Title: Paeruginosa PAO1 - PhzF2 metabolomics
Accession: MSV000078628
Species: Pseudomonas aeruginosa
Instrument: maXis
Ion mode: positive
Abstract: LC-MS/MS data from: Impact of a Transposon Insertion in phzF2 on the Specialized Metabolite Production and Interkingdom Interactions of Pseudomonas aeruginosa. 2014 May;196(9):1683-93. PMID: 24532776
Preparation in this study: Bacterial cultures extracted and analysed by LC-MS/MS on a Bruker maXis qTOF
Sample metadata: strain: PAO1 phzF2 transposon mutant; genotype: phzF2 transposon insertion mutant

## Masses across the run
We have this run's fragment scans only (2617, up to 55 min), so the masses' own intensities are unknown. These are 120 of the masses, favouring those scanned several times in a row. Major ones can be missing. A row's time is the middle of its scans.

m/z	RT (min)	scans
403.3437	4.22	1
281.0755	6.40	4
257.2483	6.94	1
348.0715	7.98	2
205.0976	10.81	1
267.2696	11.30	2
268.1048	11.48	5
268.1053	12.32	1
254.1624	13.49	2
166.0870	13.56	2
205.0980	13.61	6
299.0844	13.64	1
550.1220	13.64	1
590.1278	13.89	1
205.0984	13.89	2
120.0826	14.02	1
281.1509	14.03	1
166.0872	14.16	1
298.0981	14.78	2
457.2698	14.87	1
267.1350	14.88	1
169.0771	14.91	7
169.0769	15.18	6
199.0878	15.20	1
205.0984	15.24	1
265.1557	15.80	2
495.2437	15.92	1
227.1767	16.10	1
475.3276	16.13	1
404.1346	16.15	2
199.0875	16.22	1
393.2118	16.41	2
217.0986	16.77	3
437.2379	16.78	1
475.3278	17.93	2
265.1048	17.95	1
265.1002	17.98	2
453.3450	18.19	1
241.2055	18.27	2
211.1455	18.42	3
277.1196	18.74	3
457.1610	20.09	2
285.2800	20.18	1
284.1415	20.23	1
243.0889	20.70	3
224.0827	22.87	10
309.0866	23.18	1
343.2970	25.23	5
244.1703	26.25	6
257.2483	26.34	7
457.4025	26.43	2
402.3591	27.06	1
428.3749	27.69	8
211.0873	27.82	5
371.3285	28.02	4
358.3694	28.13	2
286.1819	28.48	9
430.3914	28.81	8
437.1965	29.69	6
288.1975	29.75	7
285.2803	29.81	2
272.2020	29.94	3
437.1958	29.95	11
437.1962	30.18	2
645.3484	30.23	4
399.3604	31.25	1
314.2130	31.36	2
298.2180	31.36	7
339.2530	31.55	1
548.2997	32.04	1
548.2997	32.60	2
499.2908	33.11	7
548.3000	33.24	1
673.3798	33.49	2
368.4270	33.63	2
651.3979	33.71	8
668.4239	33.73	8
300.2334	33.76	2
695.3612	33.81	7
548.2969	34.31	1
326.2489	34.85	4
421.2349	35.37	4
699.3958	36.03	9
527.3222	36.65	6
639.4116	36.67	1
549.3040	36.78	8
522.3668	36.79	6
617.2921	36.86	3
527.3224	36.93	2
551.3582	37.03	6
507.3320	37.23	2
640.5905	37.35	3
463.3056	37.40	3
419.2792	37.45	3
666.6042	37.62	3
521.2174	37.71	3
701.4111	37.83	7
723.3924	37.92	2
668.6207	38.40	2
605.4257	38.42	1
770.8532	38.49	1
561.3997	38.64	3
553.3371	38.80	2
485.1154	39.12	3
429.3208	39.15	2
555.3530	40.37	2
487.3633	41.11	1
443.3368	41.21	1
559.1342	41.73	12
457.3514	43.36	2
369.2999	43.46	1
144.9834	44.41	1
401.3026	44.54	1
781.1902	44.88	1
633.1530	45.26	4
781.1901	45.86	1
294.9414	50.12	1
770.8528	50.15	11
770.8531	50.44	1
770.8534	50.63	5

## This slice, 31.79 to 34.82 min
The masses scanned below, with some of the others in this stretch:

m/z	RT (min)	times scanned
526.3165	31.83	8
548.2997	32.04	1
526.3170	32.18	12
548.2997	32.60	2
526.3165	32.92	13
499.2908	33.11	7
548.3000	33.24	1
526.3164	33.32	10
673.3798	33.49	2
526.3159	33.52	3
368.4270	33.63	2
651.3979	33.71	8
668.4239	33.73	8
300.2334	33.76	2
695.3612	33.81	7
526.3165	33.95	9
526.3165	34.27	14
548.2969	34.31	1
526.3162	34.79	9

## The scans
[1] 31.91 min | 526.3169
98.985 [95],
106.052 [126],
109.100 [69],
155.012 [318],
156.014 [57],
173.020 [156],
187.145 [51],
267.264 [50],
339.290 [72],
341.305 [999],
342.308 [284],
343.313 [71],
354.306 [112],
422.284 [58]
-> The ion is C24H49NO9P+. Likely class: Glycerophospholipids.
Assigned peaks: m/z 98.985 H4O4P+ | m/z 109.100 C8H13+ | m/z 173.020 C3H10O6P+ | m/z 339.290 C21H39O3+ (C3H10NO6P lost) | m/z 341.305 C21H41O3+ (C3H8NO6P lost)

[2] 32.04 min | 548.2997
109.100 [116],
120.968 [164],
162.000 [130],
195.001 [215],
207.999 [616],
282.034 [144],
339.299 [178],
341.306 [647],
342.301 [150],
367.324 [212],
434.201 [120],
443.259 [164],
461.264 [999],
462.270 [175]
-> Tentatively the lipid LPS 18:0 (C24H48NO9P, [M+Na]+).
Assigned peaks: m/z 120.968 C2H2O4P+ | m/z 162.000 C2H5NNaO6+ | m/z 341.306 C21H41O3+ | m/z 342.301 C20H40NO3+ | m/z 367.324 C23H43O3+ (CH5NNaO6P lost)

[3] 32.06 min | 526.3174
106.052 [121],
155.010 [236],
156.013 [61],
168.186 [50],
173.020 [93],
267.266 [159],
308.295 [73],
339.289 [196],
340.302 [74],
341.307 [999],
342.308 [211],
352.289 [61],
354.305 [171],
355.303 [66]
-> The ion is C24H49NO9P+. Likely class: Glycerophospholipids.
Assigned peaks: m/z 155.010 C3H8O5P+ | m/z 173.020 C3H10O6P+ | m/z 267.266 C18H35O+ | m/z 308.295 C20H38NO+ | m/z 339.289 C21H39O3+ (C3H10NO6P lost) | m/z 341.307 C21H41O3+ (C3H8NO6P lost)

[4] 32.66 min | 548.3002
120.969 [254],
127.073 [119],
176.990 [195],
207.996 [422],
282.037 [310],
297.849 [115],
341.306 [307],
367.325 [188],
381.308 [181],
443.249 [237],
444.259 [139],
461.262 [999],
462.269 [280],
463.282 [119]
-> Tentatively the lipid LPS 18:0 (C24H48NO9P, [M+Na]+).
Assigned peaks: m/z 120.969 C2H2O4P+ | m/z 127.073 C5H12NaO2+ | m/z 341.306 C21H41O3+

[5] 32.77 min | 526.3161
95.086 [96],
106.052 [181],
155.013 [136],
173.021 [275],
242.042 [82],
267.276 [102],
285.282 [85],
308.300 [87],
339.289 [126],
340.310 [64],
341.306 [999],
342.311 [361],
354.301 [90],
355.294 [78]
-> The ion is C24H49NO9P+.
Assigned peaks: m/z 95.086 C7H11+ | m/z 173.021 C3H10O6P+ | m/z 242.042 C6H13NO7P+ | m/z 285.282 C18H37O2+ | m/z 339.289 C21H39O3+ (C3H10NO6P lost) | m/z 341.306 C21H41O3+ (C3H8NO6P lost) | m/z 354.301 C21H40NO3+ (C3H9O6P lost)

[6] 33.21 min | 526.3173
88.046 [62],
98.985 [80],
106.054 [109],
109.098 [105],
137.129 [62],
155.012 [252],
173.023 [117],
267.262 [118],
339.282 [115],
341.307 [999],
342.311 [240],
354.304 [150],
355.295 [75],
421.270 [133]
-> The ion is C24H49NO9P+.
Assigned peaks: m/z 98.985 H4O4P+ | m/z 341.307 C21H41O3+ (C3H8NO6P lost) | m/z 421.270 C21H42O6P+ (C3H7NO3 lost)

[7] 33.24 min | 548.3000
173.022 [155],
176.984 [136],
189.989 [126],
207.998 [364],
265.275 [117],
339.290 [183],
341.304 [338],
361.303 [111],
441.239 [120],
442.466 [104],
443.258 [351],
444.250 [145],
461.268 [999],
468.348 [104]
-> Tentatively the lipid LPS 18:0 (C24H48NO9P, [M+Na]+).
Assigned peaks: m/z 207.998 C3H8NNaO6P+ | m/z 341.304 C21H41O3+

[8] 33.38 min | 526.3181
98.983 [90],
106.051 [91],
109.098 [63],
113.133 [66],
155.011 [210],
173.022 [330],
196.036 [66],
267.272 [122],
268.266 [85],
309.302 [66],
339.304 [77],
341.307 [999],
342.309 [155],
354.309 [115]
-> The ion is C24H49NO9P+.
Assigned peaks: m/z 98.983 H4O4P+ | m/z 106.051 C3H8NO3+ | m/z 113.133 C8H17+ | m/z 155.011 C3H8O5P+ | m/z 173.022 C3H10O6P+ | m/z 196.036 C5H11NO5P+ | m/z 268.266 C17H34NO+ | m/z 341.307 C21H41O3+ (C3H8NO6P lost)

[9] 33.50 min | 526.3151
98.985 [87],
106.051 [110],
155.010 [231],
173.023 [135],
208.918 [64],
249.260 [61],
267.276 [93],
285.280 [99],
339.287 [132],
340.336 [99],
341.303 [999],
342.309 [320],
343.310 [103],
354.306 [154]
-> Tentatively the lipid LPS 18:0 (C24H48NO9P, [M+H]+).
Assigned peaks: m/z 98.985 H4O4P+ | m/z 106.051 C3H8NO3+ | m/z 155.010 C3H8O5P+ | m/z 249.260 C18H33+ | m/z 285.280 C18H37O2+ | m/z 339.287 C21H39O3+ (C3H10NO6P lost) | m/z 341.303 C21H41O3+ (C3H8NO6P lost)

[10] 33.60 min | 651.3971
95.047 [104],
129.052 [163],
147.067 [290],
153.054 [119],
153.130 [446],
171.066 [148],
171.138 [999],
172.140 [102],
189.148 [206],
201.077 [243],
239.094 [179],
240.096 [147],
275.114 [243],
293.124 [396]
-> C32H59O13+; most likely C32H58O13 as [M+H]+. No structure assigned. Likely class: Fatty Acyls.
Assigned peaks: m/z 153.054 C8H9O3+ | m/z 171.066 C8H11O4+ | m/z 171.138 C10H19O2+ | m/z 189.148 C10H21O3+ | m/z 201.077 C9H13O5+ | m/z 239.094 C12H15O5+ | m/z 275.114 C12H19O7+ | m/z 293.124 C12H21O8+
Candidates for C32H58O13 [M+H]+, with the chance of each: Rha-Rha-C10-C10, CCCCCCCC(CC(=O)O)OC(=O)CC(CCCCCCC)OC1OC(C)C(O)C(O)C1OC1OC(C)C(O)C(O)C1O (49%) | CCCCCCCC(CC(=O)O)OC(=O)CC(CCCCCCC)OC1OC(C)C(O)C(OC2OC(C)C(O)C(O)C2O)C1O (8%) | other (43%)

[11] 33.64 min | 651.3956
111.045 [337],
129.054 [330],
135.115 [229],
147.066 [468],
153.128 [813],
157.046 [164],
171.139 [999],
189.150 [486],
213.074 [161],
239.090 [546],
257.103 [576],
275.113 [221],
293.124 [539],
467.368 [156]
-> C32H59O13+; most likely C32H58O13 as [M+H]+. No structure assigned.
Assigned peaks: m/z 111.045 C6H7O2+ | m/z 129.054 C6H9O3+ | m/z 147.066 C6H11O4+ | m/z 153.128 C10H17O+ | m/z 171.139 C10H19O2+ | m/z 189.150 C10H21O3+ | m/z 213.074 C10H13O5+ | m/z 239.090 C12H15O5+ | m/z 257.103 C12H17O6+ | m/z 275.113 C12H19O7+ | m/z 293.124 C12H21O8+
Candidates for C32H58O13 [M+H]+, with the chance of each: Rha-Rha-C10-C10, CCCCCCCC(CC(=O)O)OC(=O)CC(CCCCCCC)OC1OC(C)C(O)C(O)C1OC1OC(C)C(O)C(O)C1O (49%) | CCCCCCCC(CC(=O)O)OC(=O)CC(CCCCCCC)OC1OC(C)C(O)C(OC2OC(C)C(O)C(O)C2O)C1O (8%) | other (43%)

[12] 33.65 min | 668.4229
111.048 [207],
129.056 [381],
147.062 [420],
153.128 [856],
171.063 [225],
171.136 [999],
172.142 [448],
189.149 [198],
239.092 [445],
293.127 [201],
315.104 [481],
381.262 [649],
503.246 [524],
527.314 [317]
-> Appears at about the same time as scan 10, and the two masses fit one molecule, C32H58O13, as [M+H]+ there and [M+NH4]+ here. The ion is then C32H62NO13+.
Assigned peaks: m/z 129.056 C6H9O3+ | m/z 153.128 C10H17O+ | m/z 171.136 C10H19O2+ | m/z 189.149 C10H21O3+ | m/z 239.092 C12H15O5+

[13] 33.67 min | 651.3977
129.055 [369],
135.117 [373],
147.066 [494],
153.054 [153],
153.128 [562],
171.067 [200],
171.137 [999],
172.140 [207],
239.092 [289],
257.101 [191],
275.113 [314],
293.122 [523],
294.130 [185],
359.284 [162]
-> C32H59O13+; most likely C32H58O13 as [M+H]+. No structure assigned.
Assigned peaks: m/z 129.055 C6H9O3+ | m/z 135.117 C10H15+ | m/z 147.066 C6H11O4+ | m/z 153.054 C8H9O3+ | m/z 153.128 C10H17O+ | m/z 171.067 C8H11O4+ | m/z 171.137 C10H19O2+ | m/z 239.092 C12H15O5+ | m/z 257.101 C12H17O6+ | m/z 275.113 C12H19O7+ | m/z 293.122 C12H21O8+
Candidates for C32H58O13 [M+H]+, with the chance of each: Rha-Rha-C10-C10, CCCCCCCC(CC(=O)O)OC(=O)CC(CCCCCCC)OC1OC(C)C(O)C(O)C1OC1OC(C)C(O)C(O)C1O (49%) | CCCCCCCC(CC(=O)O)OC(=O)CC(CCCCCCC)OC1OC(C)C(O)C(OC2OC(C)C(O)C(O)C2O)C1O (8%) | other (43%)

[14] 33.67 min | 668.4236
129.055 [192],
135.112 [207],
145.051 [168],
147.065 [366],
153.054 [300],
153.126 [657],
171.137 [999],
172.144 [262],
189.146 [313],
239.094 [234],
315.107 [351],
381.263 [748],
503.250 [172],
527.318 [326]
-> Comes out with scan 10, and together they fit one molecule, C32H58O13, as [M+H]+ there and [M+NH4]+ here. That would make the ion C32H62NO13+.
Assigned peaks: m/z 129.055 C6H9O3+ | m/z 145.051 C6H9O4+ | m/z 147.065 C6H11O4+ | m/z 153.054 C8H9O3+ | m/z 153.126 C10H17O+ | m/z 171.137 C10H19O2+ | m/z 315.107 C14H19O8+

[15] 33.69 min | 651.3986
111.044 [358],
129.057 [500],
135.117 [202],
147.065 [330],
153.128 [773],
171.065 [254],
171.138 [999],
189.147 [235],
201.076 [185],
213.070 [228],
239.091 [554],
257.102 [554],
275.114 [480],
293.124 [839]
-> C32H59O13+; most likely C32H58O13 as [M+H]+. No structure assigned. Likely class: Fatty Acyls.
Assigned peaks: m/z 111.044 C6H7O2+ | m/z 135.117 C10H15+ | m/z 147.065 C6H11O4+ | m/z 153.128 C10H17O+ | m/z 171.065 C8H11O4+ | m/z 171.138 C10H19O2+ | m/z 189.147 C10H21O3+ | m/z 201.076 C9H13O5+ | m/z 213.070 C17H9+ | m/z 239.091 C12H15O5+ | m/z 257.102 C12H17O6+ | m/z 275.114 C12H19O7+ | m/z 293.124 C12H21O8+
Candidates for C32H58O13 [M+H]+, with the chance of each: Rha-Rha-C10-C10, CCCCCCCC(CC(=O)O)OC(=O)CC(CCCCCCC)OC1OC(C)C(O)C(O)C1OC1OC(C)C(O)C(O)C1O (49%) | CCCCCCCC(CC(=O)O)OC(=O)CC(CCCCCCC)OC1OC(C)C(O)C(OC2OC(C)C(O)C(O)C2O)C1O (8%) | other (43%)

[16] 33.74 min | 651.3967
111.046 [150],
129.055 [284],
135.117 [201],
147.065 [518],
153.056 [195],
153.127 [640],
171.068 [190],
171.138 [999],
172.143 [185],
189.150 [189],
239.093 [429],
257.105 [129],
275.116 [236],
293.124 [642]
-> C32H59O13+; most likely C32H58O13 as [M+H]+. No structure assigned.
Assigned peaks: m/z 111.046 C6H7O2+ | m/z 129.055 C6H9O3+ | m/z 135.117 C10H15+ | m/z 147.065 C6H11O4+ | m/z 153.056 C8H9O3+ | m/z 153.127 C10H17O+ | m/z 171.138 C10H19O2+ | m/z 189.150 C10H21O3+ | m/z 239.093 C12H15O5+ | m/z 257.105 C12H17O6+ | m/z 293.124 C12H21O8+
Candidates for C32H58O13 [M+H]+, with the chance of each: Rha-Rha-C10-C10, CCCCCCCC(CC(=O)O)OC(=O)CC(CCCCCCC)OC1OC(C)C(O)C(O)C1OC1OC(C)C(O)C(O)C1O (49%) | CCCCCCCC(CC(=O)O)OC(=O)CC(CCCCCCC)OC1OC(C)C(O)C(OC2OC(C)C(O)C(O)C2O)C1O (8%) | other (43%)

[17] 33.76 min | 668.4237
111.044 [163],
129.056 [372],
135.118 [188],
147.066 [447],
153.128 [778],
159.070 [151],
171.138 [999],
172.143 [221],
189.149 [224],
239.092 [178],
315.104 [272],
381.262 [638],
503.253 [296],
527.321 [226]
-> Elutes with scan 10, and the two masses fit one molecule, C32H58O13, as [M+H]+ there and [M+NH4]+ here. That would make the ion C32H62NO13+.
Assigned peaks: m/z 111.044 C6H7O2+ | m/z 129.056 C6H9O3+ | m/z 135.118 C10H15+ | m/z 147.066 C6H11O4+ | m/z 153.128 C10H17O+ | m/z 171.138 C10H19O2+ | m/z 189.149 C10H21O3+ | m/z 239.092 C12H15O5+

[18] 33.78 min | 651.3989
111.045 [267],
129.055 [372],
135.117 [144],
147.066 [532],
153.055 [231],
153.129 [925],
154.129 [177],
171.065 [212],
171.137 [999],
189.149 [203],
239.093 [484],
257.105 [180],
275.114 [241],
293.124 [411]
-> C32H59O13+; most likely C32H58O13 as [M+H]+. No structure assigned.
Assigned peaks: m/z 111.045 C6H7O2+ | m/z 129.055 C6H9O3+ | m/z 135.117 C10H15+ | m/z 147.066 C6H11O4+ | m/z 153.055 C8H9O3+ | m/z 153.129 C10H17O+ | m/z 171.065 C8H11O4+ | m/z 171.137 C10H19O2+ | m/z 189.149 C10H21O3+ | m/z 239.093 C12H15O5+ | m/z 275.114 C12H19O7+ | m/z 293.124 C12H21O8+
Candidates for C32H58O13 [M+H]+, with the chance of each: Rha-Rha-C10-C10, CCCCCCCC(CC(=O)O)OC(=O)CC(CCCCCCC)OC1OC(C)C(O)C(O)C1OC1OC(C)C(O)C(O)C1O (49%) | CCCCCCCC(CC(=O)O)OC(=O)CC(CCCCCCC)OC1OC(C)C(O)C(OC2OC(C)C(O)C(O)C2O)C1O (8%) | other (43%)

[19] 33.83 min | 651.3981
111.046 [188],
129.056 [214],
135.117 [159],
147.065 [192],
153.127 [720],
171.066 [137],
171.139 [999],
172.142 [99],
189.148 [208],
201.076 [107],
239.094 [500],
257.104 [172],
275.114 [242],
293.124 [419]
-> C32H59O13+; most likely C32H58O13 as [M+H]+. No structure assigned. Likely class: Fatty Acyls.
Assigned peaks: m/z 129.056 C6H9O3+ | m/z 135.117 C10H15+ | m/z 147.065 C6H11O4+ | m/z 153.127 C10H17O+ | m/z 171.066 C8H11O4+ | m/z 171.139 C10H19O2+ | m/z 189.148 C10H21O3+ | m/z 201.076 C9H13O5+ | m/z 239.094 C12H15O5+ | m/z 257.104 C12H17O6+ | m/z 275.114 C12H19O7+ | m/z 293.124 C12H21O8+
Candidates for C32H58O13 [M+H]+, with the chance of each: Rha-Rha-C10-C10, CCCCCCCC(CC(=O)O)OC(=O)CC(CCCCCCC)OC1OC(C)C(O)C(O)C1OC1OC(C)C(O)C(O)C1O (49%) | CCCCCCCC(CC(=O)O)OC(=O)CC(CCCCCCC)OC1OC(C)C(O)C(OC2OC(C)C(O)C(O)C2O)C1O (8%) | other (43%)

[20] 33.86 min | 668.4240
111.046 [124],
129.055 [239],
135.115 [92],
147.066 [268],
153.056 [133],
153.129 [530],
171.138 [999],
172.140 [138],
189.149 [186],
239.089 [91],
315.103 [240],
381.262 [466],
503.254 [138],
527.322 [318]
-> This mass peaks at the same time as that of scan 10, and the two masses fit one molecule, C32H58O13, as [M+H]+ there and [M+NH4]+ here. That would make the ion C32H62NO13+.
Assigned peaks: m/z 111.046 C6H7O2+ | m/z 129.055 C6H9O3+ | m/z 147.066 C6H11O4+ | m/z 153.056 C8H9O3+ | m/z 153.129 C10H17O+ | m/z 171.138 C10H19O2+ | m/z 189.149 C10H21O3+ | m/z 315.103 C21H15O3+
Candidates for C32H58O13 [M+NH4]+, with the chance of each: Rha-Rha-C10-C10, CCCCCCCC(CC(=O)O)OC(=O)CC(CCCCCCC)OC1OC(C)C(O)C(O)C1OC1OC(C)C(O)C(O)C1O (47%) | CCCCCCCC(CC(=O)O)OC(=O)CC(CCCCCCC)OC1OC(C)C(O)C(OC2OC(C)C(O)C(O)C2O)C1O (12%) | other (41%)

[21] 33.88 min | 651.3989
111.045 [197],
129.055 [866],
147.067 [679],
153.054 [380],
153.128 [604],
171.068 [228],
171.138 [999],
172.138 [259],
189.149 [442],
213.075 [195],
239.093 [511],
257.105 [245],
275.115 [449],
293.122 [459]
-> C32H59O13+; most likely C32H58O13 as [M+H]+. No structure assigned.
Assigned peaks: m/z 111.045 C6H7O2+ | m/z 129.055 C6H9O3+ | m/z 147.067 C6H11O4+ | m/z 153.054 C8H9O3+ | m/z 153.128 C10H17O+ | m/z 171.138 C10H19O2+ | m/z 189.149 C10H21O3+ | m/z 213.075 C10H13O5+ | m/z 239.093 C12H15O5+ | m/z 257.105 C12H17O6+ | m/z 275.115 C12H19O7+ | m/z 293.122 C12H21O8+
Candidates for C32H58O13 [M+H]+, with the chance of each: Rha-Rha-C10-C10, CCCCCCCC(CC(=O)O)OC(=O)CC(CCCCCCC)OC1OC(C)C(O)C(O)C1OC1OC(C)C(O)C(O)C1O (49%) | CCCCCCCC(CC(=O)O)OC(=O)CC(CCCCCCC)OC1OC(C)C(O)C(OC2OC(C)C(O)C(O)C2O)C1O (8%) | other (43%)

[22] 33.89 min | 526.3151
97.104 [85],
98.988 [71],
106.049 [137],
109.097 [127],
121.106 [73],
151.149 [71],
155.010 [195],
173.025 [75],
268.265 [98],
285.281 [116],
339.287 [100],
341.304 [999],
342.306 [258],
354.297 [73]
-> Likely the lipid LPS 18:0 (C24H48NO9P, [M+H]+).
Assigned peaks: m/z 106.049 C3H8NO3+ | m/z 151.149 C11H19+ | m/z 155.010 C3H8O5P+ | m/z 268.265 C17H34NO+ | m/z 285.281 C18H37O2+ | m/z 339.287 C21H39O3+ (C3H10NO6P lost) | m/z 341.304 C21H41O3+ (C3H8NO6P lost) | m/z 354.297 C21H40NO3+ (C3H9O6P lost)

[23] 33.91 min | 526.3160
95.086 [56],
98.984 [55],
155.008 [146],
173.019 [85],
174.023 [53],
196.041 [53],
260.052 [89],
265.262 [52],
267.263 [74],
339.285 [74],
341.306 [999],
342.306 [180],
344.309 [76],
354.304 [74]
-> The ion is C24H49NO9P+.
Assigned peaks: m/z 95.086 C7H11+ | m/z 98.984 H4O4P+ | m/z 341.306 C21H41O3+ (C3H8NO6P lost) | m/z 354.304 C21H40NO3+ (C3H9O6P lost)

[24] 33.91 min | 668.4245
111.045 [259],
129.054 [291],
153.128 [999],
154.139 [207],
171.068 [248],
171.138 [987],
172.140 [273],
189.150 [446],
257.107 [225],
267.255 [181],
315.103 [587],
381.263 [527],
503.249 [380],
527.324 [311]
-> This mass peaks at the same time as that of scan 10, and together they fit one molecule, C32H58O13, as [M+H]+ there and [M+NH4]+ here. That would make the ion C32H62NO13+.
Assigned peaks: m/z 111.045 C6H7O2+ | m/z 129.054 C6H9O3+ | m/z 153.128 C10H17O+ | m/z 171.138 C10H19O2+ | m/z 189.150 C10H21O3+ | m/z 315.103 C21H15O3+

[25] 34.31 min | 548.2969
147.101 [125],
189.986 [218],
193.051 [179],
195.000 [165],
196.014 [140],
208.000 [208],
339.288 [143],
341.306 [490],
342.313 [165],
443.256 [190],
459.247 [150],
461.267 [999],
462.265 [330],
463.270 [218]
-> Likely the lipid LPS 18:0 (C24H48NO9P, [M+Na]+).
Assigned peaks: m/z 147.101 C7H15O3+ | m/z 189.986 C3H6NNaO5P+ | m/z 193.051 C10H9O4+ | m/z 341.306 C21H41O3+ | m/z 342.313 C22H41NNa+

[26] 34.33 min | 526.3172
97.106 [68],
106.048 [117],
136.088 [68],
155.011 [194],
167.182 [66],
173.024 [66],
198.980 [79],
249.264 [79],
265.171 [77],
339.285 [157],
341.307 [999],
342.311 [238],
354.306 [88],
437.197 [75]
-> The ion is C24H49NO9P+.
Assigned peaks: m/z 155.011 C3H8O5P+ | m/z 198.980 C7H4O5P+ | m/z 341.307 C21H41O3+ (C3H8NO6P lost)

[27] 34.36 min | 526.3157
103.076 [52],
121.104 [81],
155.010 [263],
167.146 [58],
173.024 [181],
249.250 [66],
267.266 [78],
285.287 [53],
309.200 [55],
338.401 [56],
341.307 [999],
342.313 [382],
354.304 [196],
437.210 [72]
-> The ion is C24H49NO9P+.
Assigned peaks: m/z 103.076 C5H11O2+ | m/z 155.010 C3H8O5P+ | m/z 267.266 C18H35O+ | m/z 341.307 C21H41O3+ (C3H8NO6P lost)

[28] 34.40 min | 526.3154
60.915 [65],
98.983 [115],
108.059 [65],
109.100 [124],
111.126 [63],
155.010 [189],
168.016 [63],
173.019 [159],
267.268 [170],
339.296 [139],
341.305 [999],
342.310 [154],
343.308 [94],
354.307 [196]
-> The ion is C24H49NO9P+. Likely class: Glycerophospholipids.
Assigned peaks: m/z 98.983 H4O4P+ | m/z 155.010 C3H8O5P+ | m/z 173.019 C3H10O6P+ | m/z 267.268 C18H35O+ | m/z 341.305 C21H41O3+ (C3H8NO6P lost)

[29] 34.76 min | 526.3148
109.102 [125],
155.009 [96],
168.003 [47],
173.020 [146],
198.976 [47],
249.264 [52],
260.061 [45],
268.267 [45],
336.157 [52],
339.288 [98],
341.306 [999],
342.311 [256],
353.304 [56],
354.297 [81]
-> Best ion formula, uncertain: C24H49NO9P+.
Assigned peaks: m/z 109.102 C8H13+ | m/z 155.009 C3H8O5P+ | m/z 173.020 C3H10O6P+ | m/z 336.157 C14H27NO6P+ (C10H22O3 lost) | m/z 339.288 C21H39O3+ (C3H10NO6P lost) | m/z 341.306 C21H41O3+ (C3H8NO6P lost) | m/z 353.304 C22H41O3+ (C2H8NO6P lost) | m/z 354.297 C21H40NO3+ (C3H9O6P lost)

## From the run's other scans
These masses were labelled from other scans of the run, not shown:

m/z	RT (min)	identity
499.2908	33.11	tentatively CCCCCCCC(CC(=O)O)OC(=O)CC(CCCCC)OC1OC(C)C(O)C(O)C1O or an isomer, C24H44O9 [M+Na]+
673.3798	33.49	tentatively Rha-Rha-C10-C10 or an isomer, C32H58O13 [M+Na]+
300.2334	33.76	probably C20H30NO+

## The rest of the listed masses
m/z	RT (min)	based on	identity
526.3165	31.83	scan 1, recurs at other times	C24H49NO9P+ (perhaps background, or a peak's tail)
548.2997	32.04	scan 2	tentatively LPS 18:0, C24H48NO9P [M+Na]+
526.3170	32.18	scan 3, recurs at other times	C24H49NO9P+ (perhaps background, or a peak's tail)
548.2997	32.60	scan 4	tentatively LPS 18:0, C24H48NO9P [M+Na]+
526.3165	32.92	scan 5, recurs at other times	C24H49NO9P+ (perhaps background, or a peak's tail)
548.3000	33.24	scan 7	tentatively LPS 18:0, C24H48NO9P [M+Na]+
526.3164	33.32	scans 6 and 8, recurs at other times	C24H49NO9P+ (perhaps background, or a peak's tail)
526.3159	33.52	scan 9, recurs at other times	tentatively LPS 18:0, C24H48NO9P [M+H]+ (perhaps background, or a peak's tail)
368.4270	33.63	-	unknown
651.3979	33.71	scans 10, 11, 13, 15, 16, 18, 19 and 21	probably C32H58O13 [M+H]+
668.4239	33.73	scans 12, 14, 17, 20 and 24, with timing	probably [M+NH4]+ of the molecule that gives 651.3979 (C32H58O13)
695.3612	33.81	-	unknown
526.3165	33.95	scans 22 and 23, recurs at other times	likely LPS 18:0, C24H48NO9P [M+H]+ (perhaps background, or a peak's tail)
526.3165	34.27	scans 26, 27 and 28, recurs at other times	C24H49NO9P+ (perhaps background, or a peak's tail)
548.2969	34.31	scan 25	likely LPS 18:0, C24H48NO9P [M+Na]+
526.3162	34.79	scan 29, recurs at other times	tentatively C24H49NO9P+ (perhaps background, or a peak's tail)

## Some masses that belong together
- At 33.71 min, 2 masses probably come from one molecule, C32H58O13: 651.3979 [M+H]+ and 668.4239 [M+NH4]+.